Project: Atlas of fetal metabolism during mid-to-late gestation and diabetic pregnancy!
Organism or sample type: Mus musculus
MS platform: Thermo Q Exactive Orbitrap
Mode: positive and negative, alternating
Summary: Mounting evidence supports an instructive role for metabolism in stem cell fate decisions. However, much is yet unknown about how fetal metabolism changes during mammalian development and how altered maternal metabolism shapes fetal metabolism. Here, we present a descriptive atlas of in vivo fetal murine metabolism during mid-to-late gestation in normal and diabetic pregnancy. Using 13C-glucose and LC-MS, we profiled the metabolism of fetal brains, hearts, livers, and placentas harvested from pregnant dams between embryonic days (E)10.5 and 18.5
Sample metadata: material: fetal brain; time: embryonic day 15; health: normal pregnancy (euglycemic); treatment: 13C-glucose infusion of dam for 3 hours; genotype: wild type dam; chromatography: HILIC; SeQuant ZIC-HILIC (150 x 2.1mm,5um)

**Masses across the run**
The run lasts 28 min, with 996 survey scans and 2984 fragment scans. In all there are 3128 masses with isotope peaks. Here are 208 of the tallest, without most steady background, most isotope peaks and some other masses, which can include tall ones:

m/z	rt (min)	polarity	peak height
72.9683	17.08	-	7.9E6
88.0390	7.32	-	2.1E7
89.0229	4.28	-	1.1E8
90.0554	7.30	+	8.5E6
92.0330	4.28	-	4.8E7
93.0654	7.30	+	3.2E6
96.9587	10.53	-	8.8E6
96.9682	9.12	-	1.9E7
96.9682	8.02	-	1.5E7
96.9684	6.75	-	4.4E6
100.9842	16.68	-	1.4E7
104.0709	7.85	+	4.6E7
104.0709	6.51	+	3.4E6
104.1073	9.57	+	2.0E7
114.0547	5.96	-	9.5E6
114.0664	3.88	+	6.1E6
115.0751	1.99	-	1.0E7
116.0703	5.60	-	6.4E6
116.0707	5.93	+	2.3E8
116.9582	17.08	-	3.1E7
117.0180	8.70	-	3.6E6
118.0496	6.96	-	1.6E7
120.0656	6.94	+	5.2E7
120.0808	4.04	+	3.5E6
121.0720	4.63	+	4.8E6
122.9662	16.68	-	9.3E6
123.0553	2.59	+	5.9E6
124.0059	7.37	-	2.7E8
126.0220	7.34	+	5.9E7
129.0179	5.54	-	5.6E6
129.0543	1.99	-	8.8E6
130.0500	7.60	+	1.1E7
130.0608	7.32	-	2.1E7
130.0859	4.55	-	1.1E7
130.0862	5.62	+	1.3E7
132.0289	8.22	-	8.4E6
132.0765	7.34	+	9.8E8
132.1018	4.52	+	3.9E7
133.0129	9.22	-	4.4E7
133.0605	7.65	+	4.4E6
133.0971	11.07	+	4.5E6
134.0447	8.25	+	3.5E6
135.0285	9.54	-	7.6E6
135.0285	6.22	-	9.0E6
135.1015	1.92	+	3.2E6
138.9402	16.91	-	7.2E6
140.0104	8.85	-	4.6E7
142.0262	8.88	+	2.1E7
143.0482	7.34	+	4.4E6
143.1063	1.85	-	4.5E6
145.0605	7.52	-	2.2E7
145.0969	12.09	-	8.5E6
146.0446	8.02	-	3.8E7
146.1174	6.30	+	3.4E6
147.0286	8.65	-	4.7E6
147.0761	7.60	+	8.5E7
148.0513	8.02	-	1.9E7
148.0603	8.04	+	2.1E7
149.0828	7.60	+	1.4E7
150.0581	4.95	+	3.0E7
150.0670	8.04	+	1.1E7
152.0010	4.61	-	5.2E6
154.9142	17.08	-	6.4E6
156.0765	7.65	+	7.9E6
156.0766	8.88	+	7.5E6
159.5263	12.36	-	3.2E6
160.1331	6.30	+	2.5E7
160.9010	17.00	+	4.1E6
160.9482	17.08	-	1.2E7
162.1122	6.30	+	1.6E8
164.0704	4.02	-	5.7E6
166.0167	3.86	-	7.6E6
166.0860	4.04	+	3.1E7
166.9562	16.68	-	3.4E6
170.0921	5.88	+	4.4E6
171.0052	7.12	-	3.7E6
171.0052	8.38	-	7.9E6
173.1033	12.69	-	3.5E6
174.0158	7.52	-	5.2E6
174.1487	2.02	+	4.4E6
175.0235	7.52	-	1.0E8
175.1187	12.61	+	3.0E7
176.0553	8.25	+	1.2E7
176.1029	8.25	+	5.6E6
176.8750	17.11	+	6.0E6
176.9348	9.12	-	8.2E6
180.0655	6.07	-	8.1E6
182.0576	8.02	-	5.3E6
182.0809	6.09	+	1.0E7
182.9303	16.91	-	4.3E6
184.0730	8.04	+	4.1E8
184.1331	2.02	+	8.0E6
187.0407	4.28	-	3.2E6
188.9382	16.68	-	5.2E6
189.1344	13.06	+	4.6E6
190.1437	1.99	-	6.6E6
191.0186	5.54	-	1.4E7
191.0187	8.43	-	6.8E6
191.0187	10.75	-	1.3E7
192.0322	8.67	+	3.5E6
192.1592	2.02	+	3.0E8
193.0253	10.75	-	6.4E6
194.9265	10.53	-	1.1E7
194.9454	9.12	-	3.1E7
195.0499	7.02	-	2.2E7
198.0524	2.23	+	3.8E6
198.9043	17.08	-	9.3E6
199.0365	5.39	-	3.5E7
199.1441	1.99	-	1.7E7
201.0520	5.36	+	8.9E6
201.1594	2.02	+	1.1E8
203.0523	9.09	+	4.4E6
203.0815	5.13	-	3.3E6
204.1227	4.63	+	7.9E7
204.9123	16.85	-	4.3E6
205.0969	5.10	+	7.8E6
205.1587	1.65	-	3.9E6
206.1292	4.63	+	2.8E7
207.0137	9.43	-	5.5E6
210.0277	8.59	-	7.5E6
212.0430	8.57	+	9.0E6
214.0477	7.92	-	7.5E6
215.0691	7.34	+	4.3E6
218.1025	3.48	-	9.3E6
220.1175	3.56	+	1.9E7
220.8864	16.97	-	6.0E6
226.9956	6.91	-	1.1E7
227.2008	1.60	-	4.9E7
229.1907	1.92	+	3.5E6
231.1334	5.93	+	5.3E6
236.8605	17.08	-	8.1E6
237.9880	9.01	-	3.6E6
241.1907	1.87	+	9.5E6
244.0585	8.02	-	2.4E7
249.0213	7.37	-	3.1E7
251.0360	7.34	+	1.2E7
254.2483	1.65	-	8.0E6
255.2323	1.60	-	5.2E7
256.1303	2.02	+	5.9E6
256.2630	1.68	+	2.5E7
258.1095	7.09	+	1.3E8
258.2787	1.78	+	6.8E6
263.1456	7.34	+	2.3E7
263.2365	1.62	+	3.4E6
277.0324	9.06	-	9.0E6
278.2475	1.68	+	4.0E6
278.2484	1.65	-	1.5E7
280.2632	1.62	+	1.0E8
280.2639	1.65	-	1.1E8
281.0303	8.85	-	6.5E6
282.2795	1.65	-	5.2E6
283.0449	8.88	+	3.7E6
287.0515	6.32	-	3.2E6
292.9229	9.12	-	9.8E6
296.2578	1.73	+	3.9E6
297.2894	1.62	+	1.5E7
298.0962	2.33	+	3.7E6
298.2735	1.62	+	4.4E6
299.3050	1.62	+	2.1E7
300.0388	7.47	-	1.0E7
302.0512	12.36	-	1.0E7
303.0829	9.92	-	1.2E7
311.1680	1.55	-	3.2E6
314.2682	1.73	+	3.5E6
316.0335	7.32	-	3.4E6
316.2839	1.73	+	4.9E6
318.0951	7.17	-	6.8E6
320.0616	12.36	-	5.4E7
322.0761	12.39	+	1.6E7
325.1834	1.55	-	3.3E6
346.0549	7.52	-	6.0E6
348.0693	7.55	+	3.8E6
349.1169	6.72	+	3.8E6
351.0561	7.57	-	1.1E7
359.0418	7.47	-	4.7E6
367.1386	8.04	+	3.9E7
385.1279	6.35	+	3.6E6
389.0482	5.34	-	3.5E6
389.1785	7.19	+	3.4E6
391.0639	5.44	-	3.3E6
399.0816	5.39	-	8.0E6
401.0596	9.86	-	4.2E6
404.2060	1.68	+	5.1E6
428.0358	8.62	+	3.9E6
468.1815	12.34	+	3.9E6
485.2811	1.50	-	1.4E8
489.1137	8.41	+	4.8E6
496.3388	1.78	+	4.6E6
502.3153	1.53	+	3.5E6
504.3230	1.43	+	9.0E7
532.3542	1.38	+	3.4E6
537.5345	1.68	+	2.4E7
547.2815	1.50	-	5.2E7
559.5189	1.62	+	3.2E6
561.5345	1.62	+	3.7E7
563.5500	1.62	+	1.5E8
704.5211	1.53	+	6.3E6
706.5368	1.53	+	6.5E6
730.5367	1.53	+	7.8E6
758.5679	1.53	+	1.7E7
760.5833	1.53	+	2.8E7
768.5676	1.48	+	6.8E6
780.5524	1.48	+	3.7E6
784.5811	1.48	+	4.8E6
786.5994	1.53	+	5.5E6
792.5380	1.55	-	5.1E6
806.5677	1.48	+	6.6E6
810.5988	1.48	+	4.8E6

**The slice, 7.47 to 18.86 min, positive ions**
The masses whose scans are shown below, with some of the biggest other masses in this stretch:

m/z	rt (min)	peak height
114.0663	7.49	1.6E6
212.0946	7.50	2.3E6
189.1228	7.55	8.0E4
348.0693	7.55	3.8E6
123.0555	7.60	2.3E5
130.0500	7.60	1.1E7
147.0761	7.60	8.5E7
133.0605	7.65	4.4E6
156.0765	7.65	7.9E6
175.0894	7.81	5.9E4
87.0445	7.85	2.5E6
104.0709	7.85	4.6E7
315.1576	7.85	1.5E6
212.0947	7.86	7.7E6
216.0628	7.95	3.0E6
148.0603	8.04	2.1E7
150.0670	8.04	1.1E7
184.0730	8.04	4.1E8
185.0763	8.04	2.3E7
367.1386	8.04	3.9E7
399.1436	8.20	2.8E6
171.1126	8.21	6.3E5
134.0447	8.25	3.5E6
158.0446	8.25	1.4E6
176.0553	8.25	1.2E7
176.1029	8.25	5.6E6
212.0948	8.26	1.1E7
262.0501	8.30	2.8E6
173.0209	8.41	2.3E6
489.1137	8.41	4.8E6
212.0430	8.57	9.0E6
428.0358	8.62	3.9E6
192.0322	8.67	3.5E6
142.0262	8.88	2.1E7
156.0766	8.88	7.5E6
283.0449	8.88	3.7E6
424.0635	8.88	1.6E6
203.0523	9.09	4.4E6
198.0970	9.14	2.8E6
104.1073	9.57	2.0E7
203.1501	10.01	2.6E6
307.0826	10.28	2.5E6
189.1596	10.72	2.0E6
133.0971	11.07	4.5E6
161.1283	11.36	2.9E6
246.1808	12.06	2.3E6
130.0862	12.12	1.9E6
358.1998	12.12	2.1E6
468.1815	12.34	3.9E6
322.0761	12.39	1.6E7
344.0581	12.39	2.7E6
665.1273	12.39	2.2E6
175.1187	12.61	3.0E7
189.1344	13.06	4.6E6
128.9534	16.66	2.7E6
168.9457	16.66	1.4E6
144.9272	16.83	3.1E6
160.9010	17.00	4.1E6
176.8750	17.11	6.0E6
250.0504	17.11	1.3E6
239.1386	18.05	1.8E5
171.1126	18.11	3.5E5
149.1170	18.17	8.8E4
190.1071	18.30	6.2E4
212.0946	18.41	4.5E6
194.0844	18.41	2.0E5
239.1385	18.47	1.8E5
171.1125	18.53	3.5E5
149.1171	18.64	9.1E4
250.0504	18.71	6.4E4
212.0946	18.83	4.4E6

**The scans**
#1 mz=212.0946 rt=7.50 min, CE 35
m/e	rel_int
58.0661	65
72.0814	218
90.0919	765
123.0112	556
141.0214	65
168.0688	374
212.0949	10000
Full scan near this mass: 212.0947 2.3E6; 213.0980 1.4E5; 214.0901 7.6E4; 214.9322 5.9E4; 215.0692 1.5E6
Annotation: Ion formula C7H18NO4S+; adduct and structure open. Likely class: Organic sulfonic acids and derivatives.
Peak formulas, by exact mass:
  212.0949: C7H18NO4S+ precursor
  168.0688: C5H14NO3S+ (loss of C2H4O)
  141.0214: C3H9O4S+ (loss of C4H9N)
  123.0112: C3H7O3S+ (loss of C4H11NO)
  90.0919: C4H12NO+
  72.0814: C4H10N+
  58.0661: C3H8N+

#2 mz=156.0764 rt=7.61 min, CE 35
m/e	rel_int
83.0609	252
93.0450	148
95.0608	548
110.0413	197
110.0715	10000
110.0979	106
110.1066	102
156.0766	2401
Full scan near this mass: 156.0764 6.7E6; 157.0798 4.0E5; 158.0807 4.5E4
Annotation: C6H9N3O2, seen as [M+H]+; assigned to histidine, NC(Cc1c[nH]cn1)C(=O)O.
Peak formulas, by exact mass:
  156.0766: C6H10N3O2+ precursor
  110.0715: C5H8N3+ histidine immonium
  95.0608: C5H7N2+ (loss of CH3NO2)
Candidates for C6H9N3O2 [M+H]+, with the chance of each:
  histidine, NC(Cc1c[nH]cn1)C(=O)O (90%)
  something else (10%)

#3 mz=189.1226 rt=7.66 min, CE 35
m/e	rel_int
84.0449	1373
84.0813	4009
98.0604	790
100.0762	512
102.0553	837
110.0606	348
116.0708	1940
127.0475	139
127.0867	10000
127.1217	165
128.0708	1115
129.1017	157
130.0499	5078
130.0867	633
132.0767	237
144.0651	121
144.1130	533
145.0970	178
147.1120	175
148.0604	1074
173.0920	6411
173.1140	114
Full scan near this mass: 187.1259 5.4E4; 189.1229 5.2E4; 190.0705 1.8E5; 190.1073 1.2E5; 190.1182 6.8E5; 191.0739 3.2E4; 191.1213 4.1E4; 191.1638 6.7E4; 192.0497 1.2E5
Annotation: Likely N-alpha-acetyllysine, CC(=O)NC(CCCCN)C(=O)O (C8H16N2O3, [M+H]+). Likely class: Carboxylic acids and derivatives.
Peak formulas, by exact mass:
  173.0920: C7H13N2O3+ (loss of CH4)
  130.0867: C6H12NO2+ (piece *C(CCCCN)C(=O)O)
  130.0499: C5H8NO3+ (piece *CC(NC(C)=O)C(=O)O)
  128.0708: C6H10NO2+ (loss of C2H7NO)
  127.0867: C6H11N2O+ (loss of C2H6O2)
  116.0708: C5H10NO2+ (loss of C3H7NO)
  102.0553: C4H8NO2+ (loss of C4H9NO)
  100.0762: C5H10NO+ (loss of C3H7NO2)
  98.0604: C5H8NO+ (loss of C3H9NO2)
  84.0813: C5H10N+
  84.0449: C4H6NO+
Candidates for C8H16N2O3 [M+H]+, with the chance of each:
  N-alpha-acetyllysine, CC(=O)NC(CCCCN)C(=O)O (75%)
  something else (25%)

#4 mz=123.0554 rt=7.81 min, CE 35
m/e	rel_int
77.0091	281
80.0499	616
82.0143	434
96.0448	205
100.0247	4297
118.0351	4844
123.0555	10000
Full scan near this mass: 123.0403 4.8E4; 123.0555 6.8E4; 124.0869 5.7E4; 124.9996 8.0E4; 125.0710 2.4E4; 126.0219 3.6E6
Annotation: Tentative composition C6H7N2O+.

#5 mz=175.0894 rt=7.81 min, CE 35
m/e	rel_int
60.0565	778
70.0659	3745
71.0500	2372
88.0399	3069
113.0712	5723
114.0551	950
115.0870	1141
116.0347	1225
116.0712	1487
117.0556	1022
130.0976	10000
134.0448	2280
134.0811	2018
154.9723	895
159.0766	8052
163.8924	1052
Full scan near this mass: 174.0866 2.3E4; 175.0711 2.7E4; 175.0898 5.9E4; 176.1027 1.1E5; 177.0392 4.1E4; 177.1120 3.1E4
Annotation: Fragments with one fitting formula: 115.0870 C5H11N2O+, 113.0712 C5H9N2O+, 71.0500 C4H7O+, 70.0659 C4H8N+. Commonly read as 70.0659 (proline immonium), though other structures fit. No confident formula. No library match.

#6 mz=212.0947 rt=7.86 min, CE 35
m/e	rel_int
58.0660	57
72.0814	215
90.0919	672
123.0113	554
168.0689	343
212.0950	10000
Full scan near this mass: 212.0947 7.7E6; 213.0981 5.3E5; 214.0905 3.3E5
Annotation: Ion formula C7H18NO4S+; adduct and structure open. Likely class: Organic sulfonic acids and derivatives.
Peak formulas, by exact mass:
  212.0950: C7H18NO4S+ precursor
  168.0689: C5H14NO3S+ (loss of C2H4O)
  123.0113: C3H7O3S+ (loss of C4H11NO)
  90.0919: C4H12NO+
  72.0814: C4H10N+
  58.0660: C3H8N+

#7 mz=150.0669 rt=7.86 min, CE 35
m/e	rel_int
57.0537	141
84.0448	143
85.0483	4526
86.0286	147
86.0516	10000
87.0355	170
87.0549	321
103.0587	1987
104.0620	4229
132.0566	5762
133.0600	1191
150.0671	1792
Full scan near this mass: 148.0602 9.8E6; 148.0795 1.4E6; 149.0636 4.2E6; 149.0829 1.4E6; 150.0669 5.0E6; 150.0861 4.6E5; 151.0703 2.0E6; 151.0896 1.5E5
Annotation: Ion formula C5H10NO4+; adduct and structure open. What was isolated is the M+2 isotope of that ion.

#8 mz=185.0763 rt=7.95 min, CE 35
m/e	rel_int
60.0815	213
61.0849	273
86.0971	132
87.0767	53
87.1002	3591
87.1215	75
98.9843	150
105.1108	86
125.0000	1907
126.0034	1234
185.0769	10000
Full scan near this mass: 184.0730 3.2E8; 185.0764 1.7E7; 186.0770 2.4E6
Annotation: Ion formula C5H15NO4P+; adduct and structure open. What was isolated is the M+1 isotope of that ion.

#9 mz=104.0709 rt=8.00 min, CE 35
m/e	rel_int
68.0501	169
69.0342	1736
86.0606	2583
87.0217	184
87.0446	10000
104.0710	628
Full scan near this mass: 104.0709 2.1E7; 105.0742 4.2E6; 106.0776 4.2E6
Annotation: Neutral losses: NH3 to 87.0446, H2O to 86.0606, H2O + NH3 to 69.0342. Fragments with one fitting formula: 87.0446 C4H7O2+, 86.0606 C4H8NO+. No confident formula. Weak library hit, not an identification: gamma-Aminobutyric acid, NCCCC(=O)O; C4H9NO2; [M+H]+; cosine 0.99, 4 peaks.

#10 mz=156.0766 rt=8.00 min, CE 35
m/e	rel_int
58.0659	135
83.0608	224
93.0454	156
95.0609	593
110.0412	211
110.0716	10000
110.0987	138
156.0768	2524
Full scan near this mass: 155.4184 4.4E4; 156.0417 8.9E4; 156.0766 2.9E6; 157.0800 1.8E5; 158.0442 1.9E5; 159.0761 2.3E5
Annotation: C6H9N3O2, seen as [M+H]+; assigned to histidine, NC(Cc1c[nH]cn1)C(=O)O.
Peak formulas, by exact mass:
  156.0768: C6H10N3O2+ precursor
  110.0716: C5H8N3+ histidine immonium
  95.0609: C5H7N2+ (loss of CH3NO2)
Candidates for C6H9N3O2 [M+H]+, with the chance of each:
  histidine, NC(Cc1c[nH]cn1)C(=O)O (90%)
  something else (10%)

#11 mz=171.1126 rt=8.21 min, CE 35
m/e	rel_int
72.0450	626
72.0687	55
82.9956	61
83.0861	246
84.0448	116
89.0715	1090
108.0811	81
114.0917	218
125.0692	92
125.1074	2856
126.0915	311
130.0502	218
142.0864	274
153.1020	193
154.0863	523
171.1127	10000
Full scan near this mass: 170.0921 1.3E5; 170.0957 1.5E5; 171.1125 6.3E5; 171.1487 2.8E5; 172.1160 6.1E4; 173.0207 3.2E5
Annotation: Ion formula C8H15N2O2+; adduct and structure open.
Peak formulas, by exact mass:
  171.1127: C8H15N2O2+ precursor
  154.0863: C8H12NO2+ (loss of NH3)
  153.1020: C8H13N2O+ (loss of H2O)
  142.0864: C7H12NO2+ (loss of CH3N)
  126.0915: C7H12NO+ (loss of CH3NO)
  125.1074: C7H13N2+ (loss of CH2O2)
  114.0917: C6H12NO+ (loss of C2H3NO)
  89.0715: C3H9N2O+ (loss of C5H6O)
  84.0448: C4H6NO+ (loss of C4H9NO)
  83.0861: C6H11+ (loss of C2H4N2O2)
  72.0450: C3H6NO+ (loss of C5H9NO)
Candidates for C8H14N2O2 [M+H]+, with the chance of each:
  1,5-diazecane-2,6-dione, O=C1CCCCNC(=O)CCN1 (10%)
  something else (90%)

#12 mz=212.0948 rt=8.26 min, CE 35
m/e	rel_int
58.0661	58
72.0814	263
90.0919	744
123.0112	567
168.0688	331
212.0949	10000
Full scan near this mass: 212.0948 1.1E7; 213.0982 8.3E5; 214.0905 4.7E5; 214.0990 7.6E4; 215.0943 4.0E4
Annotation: Ion formula C7H18NO4S+; adduct and structure open. Likely class: Organic sulfonic acids and derivatives.
Peak formulas, by exact mass:
  212.0949: C7H18NO4S+ precursor
  168.0688: C5H14NO3S+ (loss of C2H4O)
  123.0112: C3H7O3S+ (loss of C4H11NO)
  90.0919: C4H12NO+
  72.0814: C4H10N+
  58.0661: C3H8N+

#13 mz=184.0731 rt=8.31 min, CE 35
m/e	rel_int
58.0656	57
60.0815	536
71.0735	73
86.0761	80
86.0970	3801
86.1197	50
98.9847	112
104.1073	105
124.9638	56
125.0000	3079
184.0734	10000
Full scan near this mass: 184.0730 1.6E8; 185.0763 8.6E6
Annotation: Ion formula C5H15NO4P+; adduct and structure open. May be an in-source fragment.
Peak formulas, by exact mass:
  184.0734: C5H15NO4P+ precursor
  125.0000: C2H6O4P+ (loss of C3H9N)
  86.0970: C5H12N+ (loss of H3PO4)
  60.0815: C3H10N+

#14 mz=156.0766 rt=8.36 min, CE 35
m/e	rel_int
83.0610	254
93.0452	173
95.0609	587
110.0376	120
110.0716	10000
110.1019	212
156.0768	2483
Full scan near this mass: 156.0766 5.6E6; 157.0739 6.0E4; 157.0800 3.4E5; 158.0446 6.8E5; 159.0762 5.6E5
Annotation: C6H9N3O2, seen as [M+H]+; assigned to histidine, NC(Cc1c[nH]cn1)C(=O)O. Likely class: Carboxylic acids and derivatives.
Peak formulas, by exact mass:
  156.0768: C6H10N3O2+ precursor
  110.0716: C5H8N3+ histidine immonium
  95.0609: C5H7N2+ (loss of CH3NO2)
Candidates for C6H9N3O2 [M+H]+, with the chance of each:
  histidine, NC(Cc1c[nH]cn1)C(=O)O (91%)
  something else (9%)

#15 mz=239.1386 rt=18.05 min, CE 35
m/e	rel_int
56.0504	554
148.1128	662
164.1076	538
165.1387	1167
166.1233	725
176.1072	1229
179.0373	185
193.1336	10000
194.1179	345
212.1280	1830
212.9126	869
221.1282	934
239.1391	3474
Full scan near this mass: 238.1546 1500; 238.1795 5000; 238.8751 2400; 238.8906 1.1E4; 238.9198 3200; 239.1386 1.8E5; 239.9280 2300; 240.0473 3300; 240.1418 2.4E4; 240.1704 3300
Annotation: Ion formula C12H19N2O3+; adduct and structure open. Likely class: Carboxylic acids and derivatives.
Peak formulas, by exact mass:
  239.1391: C12H19N2O3+ precursor
  221.1282: C12H17N2O2+ (loss of H2O)
  212.1280: C11H18NO3+ (loss of HCN)
  193.1336: C11H17N2O+ (loss of CH2O2)
  176.1072: C11H14NO+ (loss of CH5NO2)
  166.1233: C10H16NO+ (loss of C2H3NO2)
  165.1387: C10H17N2+ (loss of C2H2O3)
  164.1076: C10H14NO+ (loss of C2H5NO2)
  148.1128: C10H14N+ (loss of C2H5NO3)
  56.0504: C3H6N+
Candidates for C12H18N2O3 [M+H]+, with the chance of each:
  O=C(O)C1C2CNCC(C2)C2CCCC(=O)N21 (4%)
  2-amino-6-(2-formyl-5-methylpyrrol-1-yl)hexanoic acid, Cc1ccc(C=O)n1CCCCC(N)C(=O)O (in silico) (4%)
  O=C(O)C1CC2(CN1)CC1(CCCC1)NC2=O (3%)
  something else (89%)

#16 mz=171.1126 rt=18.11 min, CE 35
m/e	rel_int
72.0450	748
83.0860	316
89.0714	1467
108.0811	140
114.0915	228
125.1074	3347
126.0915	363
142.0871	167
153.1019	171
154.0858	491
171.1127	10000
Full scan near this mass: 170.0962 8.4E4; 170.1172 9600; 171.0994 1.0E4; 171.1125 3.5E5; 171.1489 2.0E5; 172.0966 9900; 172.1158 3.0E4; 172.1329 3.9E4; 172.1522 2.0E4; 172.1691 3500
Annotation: Ion formula C8H15N2O2+; adduct and structure open.
Peak formulas, by exact mass:
  171.1127: C8H15N2O2+ precursor
  154.0858: C8H12NO2+ (loss of NH3)
  153.1019: C8H13N2O+ (loss of H2O)
  142.0871: C7H12NO2+ (loss of CH3N)
  126.0915: C7H12NO+ (loss of CH3NO)
  125.1074: C7H13N2+ (loss of CH2O2)
  114.0915: C6H12NO+ (loss of C2H3NO)
  108.0811: C7H10N+ (loss of CH5NO2)
  89.0714: C3H9N2O+ (loss of C5H6O)
  83.0860: C6H11+ (loss of C2H4N2O2)
  72.0450: C3H6NO+ (loss of C5H9NO)
Candidates for C8H14N2O2 [M+H]+, with the chance of each:
  1,5-diazecane-2,6-dione, O=C1CCCCNC(=O)CCN1 (10%)
  something else (90%)

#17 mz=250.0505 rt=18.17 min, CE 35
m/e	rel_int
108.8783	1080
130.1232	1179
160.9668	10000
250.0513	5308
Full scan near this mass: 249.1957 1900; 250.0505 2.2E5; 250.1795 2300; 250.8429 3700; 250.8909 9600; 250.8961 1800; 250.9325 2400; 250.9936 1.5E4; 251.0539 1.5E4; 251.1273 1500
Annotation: Ion formula C7H17KNO4S+; adduct and structure open. This ion alone may not settle the call.
Peak formulas, by exact mass:
  250.0513: C7H17KNO4S+ precursor
  160.9668: C3H6KO3S+ (loss of C4H11NO)
  130.1232: C7H16NO+

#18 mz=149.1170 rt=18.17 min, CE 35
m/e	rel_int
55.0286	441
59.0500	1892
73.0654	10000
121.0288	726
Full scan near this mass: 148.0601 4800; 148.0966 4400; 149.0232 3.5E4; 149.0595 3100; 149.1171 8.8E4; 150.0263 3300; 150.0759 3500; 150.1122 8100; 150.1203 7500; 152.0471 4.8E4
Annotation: Ion C7H17O3+, likely [M+H]+ of C7H16O3; structure open. Likely class: Organooxygen compounds.
Peak formulas, by exact mass:
  73.0654: C4H9O+ (loss of C3H8O2)
  59.0500: C3H7O+ (loss of C4H10O2)
Candidates for C7H16O3 [M+H]+, with the chance of each:
  1-(1-methoxypropan-2-yloxy)propan-2-ol, COCC(C)OCC(C)O (21%)
  2-(2-methoxypropoxy)propan-1-ol, COC(C)COC(C)CO (3%)
  something else (76%)

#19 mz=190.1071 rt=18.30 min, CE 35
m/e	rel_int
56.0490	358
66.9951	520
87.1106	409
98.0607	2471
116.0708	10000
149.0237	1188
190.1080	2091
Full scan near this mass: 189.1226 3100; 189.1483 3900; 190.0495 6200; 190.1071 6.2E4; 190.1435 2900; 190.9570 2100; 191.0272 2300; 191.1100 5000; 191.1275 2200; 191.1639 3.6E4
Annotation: Ion formula C8H16NO4+; adduct and structure open. Likely class: Carboxylic acids and derivatives.
Peak formulas, by exact mass:
  190.1080: C8H16NO4+ precursor
  116.0708: C5H10NO2+ (loss of C3H6O2)
  98.0607: C5H8NO+ (loss of C3H8O3)

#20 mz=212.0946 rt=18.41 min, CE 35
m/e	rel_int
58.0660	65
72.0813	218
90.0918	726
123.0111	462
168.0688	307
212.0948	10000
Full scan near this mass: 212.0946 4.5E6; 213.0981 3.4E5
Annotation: Ion formula C7H18NO4S+; adduct and structure open. Likely class: Organic sulfonic acids and derivatives.
Peak formulas, by exact mass:
  212.0948: C7H18NO4S+ precursor
  168.0688: C5H14NO3S+ (loss of C2H4O)
  123.0111: C3H7O3S+ (loss of C4H11NO)
  90.0918: C4H12NO+
  72.0813: C4H10N+
  58.0660: C3H8N+

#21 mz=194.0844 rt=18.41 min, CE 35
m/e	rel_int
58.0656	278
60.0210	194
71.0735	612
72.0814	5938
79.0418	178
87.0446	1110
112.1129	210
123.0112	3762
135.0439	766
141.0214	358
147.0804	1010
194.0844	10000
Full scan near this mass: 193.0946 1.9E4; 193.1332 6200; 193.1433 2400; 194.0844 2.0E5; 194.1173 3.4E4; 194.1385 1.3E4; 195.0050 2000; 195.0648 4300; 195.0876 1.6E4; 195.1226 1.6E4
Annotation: Tentative composition C7H16NO3S+.
Peak formulas, by exact mass:
  194.0844: C7H16NO3S+ precursor
  123.0112: C3H7O3S+ (loss of C4H9N)
  87.0446: C4H7O2+
  72.0814: C4H10N+
  58.0656: C3H8N+

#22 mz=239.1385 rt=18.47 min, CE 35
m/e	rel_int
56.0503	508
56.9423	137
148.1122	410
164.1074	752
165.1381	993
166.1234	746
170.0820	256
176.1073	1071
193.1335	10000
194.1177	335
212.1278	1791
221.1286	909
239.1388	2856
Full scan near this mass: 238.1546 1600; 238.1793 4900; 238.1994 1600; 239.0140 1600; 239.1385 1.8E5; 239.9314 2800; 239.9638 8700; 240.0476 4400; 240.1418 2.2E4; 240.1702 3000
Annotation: Ion formula C12H19N2O3+; adduct and structure open. Likely class: Carboxylic acids and derivatives.
Peak formulas, by exact mass:
  239.1388: C12H19N2O3+ precursor
  221.1286: C12H17N2O2+ (loss of H2O)
  212.1278: C11H18NO3+ (loss of HCN)
  193.1335: C11H17N2O+ (loss of CH2O2)
  176.1073: C11H14NO+ (loss of CH5NO2)
  166.1234: C10H16NO+ (loss of C2H3NO2)
  165.1381: C10H17N2+ (loss of C2H2O3)
  164.1074: C10H14NO+ (loss of C2H5NO2)
  148.1122: C10H14N+ (loss of C2H5NO3)
  56.0503: C3H6N+
Candidates for C12H18N2O3 [M+H]+, with the chance of each:
  O=C(O)C1C2CNCC(C2)C2CCCC(=O)N21 (4%)
  2-amino-6-(2-formyl-5-methylpyrrol-1-yl)hexanoic acid, Cc1ccc(C=O)n1CCCCC(N)C(=O)O (in silico) (4%)
  O=C(O)C1CC2(CN1)CC1(CCCC1)NC2=O (3%)
  something else (89%)

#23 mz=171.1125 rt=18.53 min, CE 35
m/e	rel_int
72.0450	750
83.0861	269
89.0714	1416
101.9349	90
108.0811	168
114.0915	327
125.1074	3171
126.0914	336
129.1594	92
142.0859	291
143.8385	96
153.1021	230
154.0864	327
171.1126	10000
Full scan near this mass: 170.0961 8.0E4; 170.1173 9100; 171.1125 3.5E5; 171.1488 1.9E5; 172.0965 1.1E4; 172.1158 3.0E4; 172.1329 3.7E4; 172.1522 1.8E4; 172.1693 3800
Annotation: Ion formula C8H15N2O2+; adduct and structure open.
Peak formulas, by exact mass:
  171.1126: C8H15N2O2+ precursor
  154.0864: C8H12NO2+ (loss of NH3)
  153.1021: C8H13N2O+ (loss of H2O)
  142.0859: C7H12NO2+ (loss of CH3N)
  126.0914: C7H12NO+ (loss of CH3NO)
  125.1074: C7H13N2+ (loss of CH2O2)
  114.0915: C6H12NO+ (loss of C2H3NO)
  108.0811: C7H10N+ (loss of CH5NO2)
  89.0714: C3H9N2O+ (loss of C5H6O)
  83.0861: C6H11+ (loss of C2H4N2O2)
  72.0450: C3H6NO+ (loss of C5H9NO)
Candidates for C8H14N2O2 [M+H]+, with the chance of each:
  1,5-diazecane-2,6-dione, O=C1CCCCNC(=O)CCN1 (10%)
  something else (90%)

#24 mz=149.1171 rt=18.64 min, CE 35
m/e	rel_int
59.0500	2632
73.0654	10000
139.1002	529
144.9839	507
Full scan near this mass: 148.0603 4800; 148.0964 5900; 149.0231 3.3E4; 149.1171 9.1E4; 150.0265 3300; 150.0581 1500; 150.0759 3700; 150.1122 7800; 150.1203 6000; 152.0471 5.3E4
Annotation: Ion formula C7H17O3+; adduct and structure open. Likely class: Organooxygen compounds.
Peak formulas, by exact mass:
  73.0654: C4H9O+ (loss of C3H8O2)
  59.0500: C3H7O+ (loss of C4H10O2)

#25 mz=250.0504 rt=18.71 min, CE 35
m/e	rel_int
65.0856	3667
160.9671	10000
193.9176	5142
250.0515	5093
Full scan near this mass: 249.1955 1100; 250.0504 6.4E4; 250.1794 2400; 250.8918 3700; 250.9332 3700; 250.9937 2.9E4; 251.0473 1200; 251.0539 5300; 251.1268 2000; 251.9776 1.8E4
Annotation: Ion formula C7H17KNO4S+; adduct and structure open. This ion alone may not settle the call.
Peak formulas, by exact mass:
  250.0515: C7H17KNO4S+ precursor
  160.9671: C3H6KO3S+ (loss of C4H11NO)

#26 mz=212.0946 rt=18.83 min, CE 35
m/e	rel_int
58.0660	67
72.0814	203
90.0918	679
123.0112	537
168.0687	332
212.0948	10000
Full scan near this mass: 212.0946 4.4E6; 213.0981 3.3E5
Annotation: Ion formula C7H18NO4S+; adduct and structure open. Likely class: Organic sulfonic acids and derivatives.
Peak formulas, by exact mass:
  212.0948: C7H18NO4S+ precursor
  168.0687: C5H14NO3S+ (loss of C2H4O)
  123.0112: C3H7O3S+ (loss of C4H11NO)
  90.0918: C4H12NO+
  72.0814: C4H10N+
  58.0660: C3H8N+

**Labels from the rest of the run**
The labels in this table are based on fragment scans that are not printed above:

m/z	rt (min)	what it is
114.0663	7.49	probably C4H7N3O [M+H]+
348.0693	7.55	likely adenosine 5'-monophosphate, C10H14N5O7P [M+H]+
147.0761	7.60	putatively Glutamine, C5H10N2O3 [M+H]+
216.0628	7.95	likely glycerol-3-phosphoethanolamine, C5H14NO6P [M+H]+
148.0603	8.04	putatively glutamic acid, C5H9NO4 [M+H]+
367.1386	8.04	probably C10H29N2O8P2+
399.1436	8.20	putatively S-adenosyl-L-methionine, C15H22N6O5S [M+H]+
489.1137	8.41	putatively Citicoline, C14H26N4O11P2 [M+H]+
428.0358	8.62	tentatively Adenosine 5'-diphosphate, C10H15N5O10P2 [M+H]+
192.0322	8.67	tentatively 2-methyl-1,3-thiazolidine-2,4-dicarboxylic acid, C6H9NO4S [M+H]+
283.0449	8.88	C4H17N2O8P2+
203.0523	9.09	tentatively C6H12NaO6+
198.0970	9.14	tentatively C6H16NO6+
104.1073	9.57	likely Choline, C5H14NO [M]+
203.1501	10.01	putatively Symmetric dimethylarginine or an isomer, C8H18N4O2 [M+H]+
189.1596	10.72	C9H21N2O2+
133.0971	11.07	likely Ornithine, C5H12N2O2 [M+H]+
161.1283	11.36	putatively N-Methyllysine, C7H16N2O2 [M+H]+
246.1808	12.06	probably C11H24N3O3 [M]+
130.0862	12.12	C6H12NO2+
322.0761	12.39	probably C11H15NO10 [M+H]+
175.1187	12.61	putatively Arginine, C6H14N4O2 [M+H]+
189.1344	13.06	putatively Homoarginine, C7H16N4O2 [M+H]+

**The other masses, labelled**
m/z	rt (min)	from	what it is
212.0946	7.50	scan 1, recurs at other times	C7H18NO4S+ (perhaps background, or a peak's tail)
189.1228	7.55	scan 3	likely N-alpha-acetyllysine, C8H16N2O3 [M+H]+
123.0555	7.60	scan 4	tentatively C6H7N2O+
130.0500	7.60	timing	probably [M+H-NH3]+ of the molecule that gives 147.0761 (putatively Glutamine)
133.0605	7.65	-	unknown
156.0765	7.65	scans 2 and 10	histidine, C6H9N3O2 [M+H]+
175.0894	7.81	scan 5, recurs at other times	unknown (perhaps background, or a peak's tail)
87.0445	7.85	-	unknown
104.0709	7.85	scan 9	unknown
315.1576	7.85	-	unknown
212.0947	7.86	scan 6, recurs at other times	C7H18NO4S+ (perhaps background, or a peak's tail)
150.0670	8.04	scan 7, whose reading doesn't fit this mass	unknown
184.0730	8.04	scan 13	C5H15NO4P+
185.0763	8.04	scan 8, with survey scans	probably an isotope peak of 184.0730
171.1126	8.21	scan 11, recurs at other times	C8H15N2O2+ (perhaps background, or a peak's tail)
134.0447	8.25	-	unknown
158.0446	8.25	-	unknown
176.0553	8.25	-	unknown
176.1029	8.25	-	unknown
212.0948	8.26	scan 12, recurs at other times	C7H18NO4S+ (perhaps background, or a peak's tail)
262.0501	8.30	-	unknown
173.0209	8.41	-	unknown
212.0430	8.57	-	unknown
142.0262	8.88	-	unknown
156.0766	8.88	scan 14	histidine, C6H9N3O2 [M+H]+
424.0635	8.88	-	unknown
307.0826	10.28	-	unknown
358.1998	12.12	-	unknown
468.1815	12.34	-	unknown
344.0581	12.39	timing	probably [M+Na]+ of the molecule that gives 322.0761 (C11H15NO10)
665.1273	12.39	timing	probably [2M+Na]+ of the molecule that gives 322.0761 (C11H15NO10)
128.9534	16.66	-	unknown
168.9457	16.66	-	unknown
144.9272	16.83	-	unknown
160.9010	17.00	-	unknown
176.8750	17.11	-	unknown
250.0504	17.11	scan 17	probably C7H17KNO4S+
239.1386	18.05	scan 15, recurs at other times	C12H19N2O3+ (perhaps background, or a peak's tail)
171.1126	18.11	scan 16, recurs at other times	C8H15N2O2+ (perhaps background, or a peak's tail)
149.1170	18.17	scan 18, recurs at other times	probably C7H16O3 [M+H]+ (perhaps background, or a peak's tail)
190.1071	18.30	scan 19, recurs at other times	C8H16NO4+ (perhaps background, or a peak's tail)
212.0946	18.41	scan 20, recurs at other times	C7H18NO4S+ (perhaps background, or a peak's tail)
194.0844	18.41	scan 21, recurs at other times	tentatively C7H16NO3S+ (perhaps background, or a peak's tail)
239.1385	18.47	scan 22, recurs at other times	C12H19N2O3+ (perhaps background, or a peak's tail)
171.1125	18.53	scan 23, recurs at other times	C8H15N2O2+ (perhaps background, or a peak's tail)
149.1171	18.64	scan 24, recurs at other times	C7H17O3+ (perhaps background, or a peak's tail)
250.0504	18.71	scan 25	probably C7H17KNO4S+
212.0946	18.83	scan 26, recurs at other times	C7H18NO4S+ (perhaps background, or a peak's tail)

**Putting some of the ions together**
- At 7.60 min, 2 masses probably come from one molecule, putatively Glutamine (C5H10N2O3): 147.0761 [M+H]+ and 130.0500 [M+H-NH3]+.
- At 12.39 min, 3 masses probably come from one molecule, C11H15NO10: 322.0761 [M+H]+, 344.0581 [M+Na]+ and 665.1273 [2M+Na]+.